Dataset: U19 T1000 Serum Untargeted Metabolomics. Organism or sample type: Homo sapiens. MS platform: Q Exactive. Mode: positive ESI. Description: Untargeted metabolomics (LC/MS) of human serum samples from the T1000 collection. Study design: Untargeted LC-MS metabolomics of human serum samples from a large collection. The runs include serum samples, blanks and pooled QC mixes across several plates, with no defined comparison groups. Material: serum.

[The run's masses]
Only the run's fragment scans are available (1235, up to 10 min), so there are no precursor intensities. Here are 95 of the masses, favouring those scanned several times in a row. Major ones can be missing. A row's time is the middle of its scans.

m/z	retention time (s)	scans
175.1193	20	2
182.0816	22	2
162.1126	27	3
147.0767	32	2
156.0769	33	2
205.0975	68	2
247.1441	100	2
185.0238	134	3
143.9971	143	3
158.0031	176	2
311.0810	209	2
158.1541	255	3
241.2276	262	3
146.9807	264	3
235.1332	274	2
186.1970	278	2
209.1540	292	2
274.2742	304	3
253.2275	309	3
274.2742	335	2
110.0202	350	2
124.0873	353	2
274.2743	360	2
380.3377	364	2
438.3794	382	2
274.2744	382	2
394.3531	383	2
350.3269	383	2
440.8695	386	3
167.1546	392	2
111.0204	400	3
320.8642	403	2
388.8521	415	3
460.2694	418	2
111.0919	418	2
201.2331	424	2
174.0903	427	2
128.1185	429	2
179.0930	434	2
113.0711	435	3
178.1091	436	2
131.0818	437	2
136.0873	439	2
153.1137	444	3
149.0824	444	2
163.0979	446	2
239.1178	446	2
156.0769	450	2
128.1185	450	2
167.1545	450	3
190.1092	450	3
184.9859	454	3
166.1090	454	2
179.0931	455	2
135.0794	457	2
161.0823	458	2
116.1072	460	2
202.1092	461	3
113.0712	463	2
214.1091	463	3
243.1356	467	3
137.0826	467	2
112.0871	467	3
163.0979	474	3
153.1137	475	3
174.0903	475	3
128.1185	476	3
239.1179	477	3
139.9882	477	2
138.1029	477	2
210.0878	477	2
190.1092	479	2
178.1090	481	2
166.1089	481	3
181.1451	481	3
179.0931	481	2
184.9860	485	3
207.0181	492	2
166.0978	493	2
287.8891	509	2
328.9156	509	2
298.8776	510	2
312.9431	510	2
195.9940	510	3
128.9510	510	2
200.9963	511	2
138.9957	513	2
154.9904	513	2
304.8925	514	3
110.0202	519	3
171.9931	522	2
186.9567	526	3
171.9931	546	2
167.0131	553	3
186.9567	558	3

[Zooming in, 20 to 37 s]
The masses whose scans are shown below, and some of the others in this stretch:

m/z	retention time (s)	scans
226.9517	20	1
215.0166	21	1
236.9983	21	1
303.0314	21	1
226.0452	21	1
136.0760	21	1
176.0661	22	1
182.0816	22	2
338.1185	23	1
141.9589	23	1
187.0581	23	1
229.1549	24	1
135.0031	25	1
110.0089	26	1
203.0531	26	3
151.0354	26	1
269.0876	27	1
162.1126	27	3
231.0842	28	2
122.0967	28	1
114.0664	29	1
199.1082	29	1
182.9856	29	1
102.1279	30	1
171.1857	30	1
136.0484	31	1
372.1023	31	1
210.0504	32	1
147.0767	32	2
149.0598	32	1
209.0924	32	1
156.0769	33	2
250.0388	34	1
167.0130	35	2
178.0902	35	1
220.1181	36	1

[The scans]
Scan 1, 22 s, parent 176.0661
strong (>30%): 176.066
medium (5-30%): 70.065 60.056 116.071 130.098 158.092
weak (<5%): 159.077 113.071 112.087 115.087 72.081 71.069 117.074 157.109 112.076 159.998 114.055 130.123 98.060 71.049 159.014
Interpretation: By mass alone: 113.071 C5H9N2O+.

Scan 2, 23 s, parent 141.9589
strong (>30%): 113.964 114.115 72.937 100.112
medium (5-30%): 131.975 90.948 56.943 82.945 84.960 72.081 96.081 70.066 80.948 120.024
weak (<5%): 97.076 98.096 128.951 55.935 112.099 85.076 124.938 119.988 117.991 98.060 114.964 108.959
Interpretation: Reads as inorganic or metal-containing ion.

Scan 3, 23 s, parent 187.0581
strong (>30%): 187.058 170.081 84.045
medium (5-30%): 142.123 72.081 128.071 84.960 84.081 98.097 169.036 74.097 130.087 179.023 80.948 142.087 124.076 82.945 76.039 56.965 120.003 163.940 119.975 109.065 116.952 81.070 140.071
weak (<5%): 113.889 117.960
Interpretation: By mass alone: 84.045 C4H6NO+, 76.039 C2H6NO2+. Often a marker: 84.045 (glutamate or glutamine fragment); isomers are possible.

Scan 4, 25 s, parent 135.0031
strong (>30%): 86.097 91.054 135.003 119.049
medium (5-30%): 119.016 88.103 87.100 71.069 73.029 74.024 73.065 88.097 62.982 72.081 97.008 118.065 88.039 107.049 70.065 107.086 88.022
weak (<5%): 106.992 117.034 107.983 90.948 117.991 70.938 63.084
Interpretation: Not annotated.

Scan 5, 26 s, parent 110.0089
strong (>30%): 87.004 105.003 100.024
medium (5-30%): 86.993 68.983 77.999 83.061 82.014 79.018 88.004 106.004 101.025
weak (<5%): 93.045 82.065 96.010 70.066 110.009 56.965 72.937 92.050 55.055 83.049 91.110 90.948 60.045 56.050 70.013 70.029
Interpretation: Likely magnesium adduct ion: MgC3H4NO2+.

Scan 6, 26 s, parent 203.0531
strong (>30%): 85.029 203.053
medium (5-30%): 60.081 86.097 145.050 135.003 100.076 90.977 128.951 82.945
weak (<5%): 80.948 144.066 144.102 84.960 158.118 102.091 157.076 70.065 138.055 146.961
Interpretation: Unknown.

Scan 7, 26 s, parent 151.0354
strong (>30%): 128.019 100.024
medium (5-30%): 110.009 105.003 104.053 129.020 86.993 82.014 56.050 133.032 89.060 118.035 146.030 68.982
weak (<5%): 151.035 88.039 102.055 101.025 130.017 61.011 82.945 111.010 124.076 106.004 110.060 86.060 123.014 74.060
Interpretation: Likely magnesium adduct ion: MgC5H7N2O2+.

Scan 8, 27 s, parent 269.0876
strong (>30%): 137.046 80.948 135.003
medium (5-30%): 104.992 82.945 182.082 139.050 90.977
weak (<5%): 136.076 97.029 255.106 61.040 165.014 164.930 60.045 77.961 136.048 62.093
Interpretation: Tentatively Inosine, O=c1nc[nH]c2c1ncn2C1OC(CO)C(O)C1O (C10H12N4O5, [M+H]+). Class: Purine nucleosides.
Chance of each structure for C10H12N4O5 [M+H]+: 0.64 Inosine, O=c1nc[nH]c2c1ncn2C1OC(CO)C(O)C1O; 0.09 Allopurinol riboside, OCC1OC(n2ncc3c(O)ncnc32)C(O)C1O; 0.27 not listed
Peak assignments: m/z 97.029 C5H5O2+; m/z 135.003 C2H3N2O5+; m/z 136.076 C8H10NO+; m/z 137.046 C5H5N4O+; m/z 182.082 C9H12NO3+ (CHN3O2 lost)

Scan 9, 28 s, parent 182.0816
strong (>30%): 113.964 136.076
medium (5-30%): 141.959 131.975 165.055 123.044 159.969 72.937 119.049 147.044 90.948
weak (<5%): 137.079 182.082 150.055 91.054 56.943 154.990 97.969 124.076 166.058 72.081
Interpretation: Composition C9H12NO3+; not identified further. Some main peaks are unassigned, so the spectrum may be mixed.

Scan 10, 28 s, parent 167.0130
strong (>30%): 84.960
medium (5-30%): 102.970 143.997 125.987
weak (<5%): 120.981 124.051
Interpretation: Reads as inorganic or metal-containing ion.

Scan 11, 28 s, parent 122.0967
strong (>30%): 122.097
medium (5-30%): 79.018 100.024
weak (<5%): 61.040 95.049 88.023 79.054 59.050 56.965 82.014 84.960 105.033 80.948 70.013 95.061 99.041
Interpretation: Tentative composition C8H12N+. This scan alone may not settle the call.

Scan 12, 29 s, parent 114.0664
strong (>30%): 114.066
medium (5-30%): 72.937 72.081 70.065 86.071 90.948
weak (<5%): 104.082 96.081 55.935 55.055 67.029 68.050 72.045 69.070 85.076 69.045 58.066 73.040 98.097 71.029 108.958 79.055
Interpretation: Tentative composition C4H8N3O+.

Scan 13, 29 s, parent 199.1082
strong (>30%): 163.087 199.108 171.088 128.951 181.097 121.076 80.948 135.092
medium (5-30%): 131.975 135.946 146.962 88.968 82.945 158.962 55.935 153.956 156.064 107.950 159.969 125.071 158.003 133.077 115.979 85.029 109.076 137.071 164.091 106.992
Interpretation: Ion C9H15N2O3+, likely [M+H]+ of C9H14N2O3; structure open.

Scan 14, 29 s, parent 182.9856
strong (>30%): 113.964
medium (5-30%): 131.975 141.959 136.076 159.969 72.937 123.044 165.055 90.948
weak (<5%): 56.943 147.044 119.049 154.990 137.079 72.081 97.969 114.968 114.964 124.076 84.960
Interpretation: Likely iron adduct ion: FeC5H7N2O2+.

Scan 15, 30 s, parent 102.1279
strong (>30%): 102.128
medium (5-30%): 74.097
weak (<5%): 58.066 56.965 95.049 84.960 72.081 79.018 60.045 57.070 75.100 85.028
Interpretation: Likely Triethylamine, CCN(CC)CC (C6H15N, [M+H]+). Class: Organonitrogen compounds. This scan alone may not settle the call.
Chance of each structure for C6H15N [M+H]+: 0.71 Triethylamine, CCN(CC)CC; 0.29 not listed
Peak assignments: m/z 57.070 C4H9+ (C2H7N lost); m/z 58.066 C3H8N+ (C3H8 lost); m/z 72.081 C4H10N+ (C2H6 lost); m/z 74.097 C4H12N+ (C2H4 lost); m/z 102.128 C6H16N+ precursor

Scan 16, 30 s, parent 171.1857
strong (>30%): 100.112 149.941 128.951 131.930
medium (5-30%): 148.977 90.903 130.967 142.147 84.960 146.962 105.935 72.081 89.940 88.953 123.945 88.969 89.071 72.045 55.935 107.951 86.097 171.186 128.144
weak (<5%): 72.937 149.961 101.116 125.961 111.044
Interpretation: Ion C10H23N2+, likely [M+H]+ of C10H22N2; structure open. Some main peaks are unassigned, so the spectrum may be mixed.

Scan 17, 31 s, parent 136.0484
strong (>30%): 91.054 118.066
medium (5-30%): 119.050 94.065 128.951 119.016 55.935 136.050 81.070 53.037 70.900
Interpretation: Composition C4H7N3NaO+; not identified further. Another ion of the same compound would help confirm this.

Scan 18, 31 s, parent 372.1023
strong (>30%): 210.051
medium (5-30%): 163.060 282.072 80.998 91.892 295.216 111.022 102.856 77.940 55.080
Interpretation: Precursor loses C6H10O5 to 210.051. By mass alone: 163.060 C6H11O5+.

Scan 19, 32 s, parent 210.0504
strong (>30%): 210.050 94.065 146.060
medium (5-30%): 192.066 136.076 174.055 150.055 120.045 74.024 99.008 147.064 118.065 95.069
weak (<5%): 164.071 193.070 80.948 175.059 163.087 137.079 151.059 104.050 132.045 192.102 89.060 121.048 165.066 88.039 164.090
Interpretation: By mass alone: 99.008 C4H3O3+, 74.024 C2H4NO2+.

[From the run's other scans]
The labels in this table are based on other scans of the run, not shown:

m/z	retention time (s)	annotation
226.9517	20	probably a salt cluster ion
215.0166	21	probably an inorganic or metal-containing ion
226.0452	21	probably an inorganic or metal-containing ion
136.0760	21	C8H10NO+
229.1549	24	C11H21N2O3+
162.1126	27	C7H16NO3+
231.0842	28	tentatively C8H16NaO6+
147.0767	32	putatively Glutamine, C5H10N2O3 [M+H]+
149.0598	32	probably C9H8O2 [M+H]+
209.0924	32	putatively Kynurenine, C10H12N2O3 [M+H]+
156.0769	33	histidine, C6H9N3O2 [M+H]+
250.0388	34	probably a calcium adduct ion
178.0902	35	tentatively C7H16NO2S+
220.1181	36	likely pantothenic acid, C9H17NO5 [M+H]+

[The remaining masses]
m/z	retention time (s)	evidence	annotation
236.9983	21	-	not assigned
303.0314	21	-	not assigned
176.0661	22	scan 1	not assigned
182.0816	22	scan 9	probably C9H12NO3+ (the spectrum may be mixed)
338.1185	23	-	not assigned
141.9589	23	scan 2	probably an inorganic or metal-containing ion
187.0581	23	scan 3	not assigned
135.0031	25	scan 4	not assigned
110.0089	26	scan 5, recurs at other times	probably a magnesium adduct ion (perhaps background, or a peak's tail)
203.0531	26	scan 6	not assigned
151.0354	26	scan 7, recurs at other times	probably a magnesium adduct ion (perhaps background, or a peak's tail)
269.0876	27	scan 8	tentatively Inosine, C10H12N4O5 [M+H]+
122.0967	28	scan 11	tentatively C8H12N+
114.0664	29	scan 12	tentatively C4H8N3O+
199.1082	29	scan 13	probably C9H14N2O3 [M+H]+
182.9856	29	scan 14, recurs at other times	probably an iron adduct ion (perhaps background, or a peak's tail)
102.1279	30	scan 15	likely Triethylamine, C6H15N [M+H]+, usually a lab contaminant
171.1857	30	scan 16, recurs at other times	probably C10H22N2 [M+H]+ (the spectrum may be mixed) (perhaps background, or a peak's tail)
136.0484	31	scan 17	probably C4H7N3NaO+
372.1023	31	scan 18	not assigned
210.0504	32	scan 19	not assigned
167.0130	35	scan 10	probably an inorganic or metal-containing ion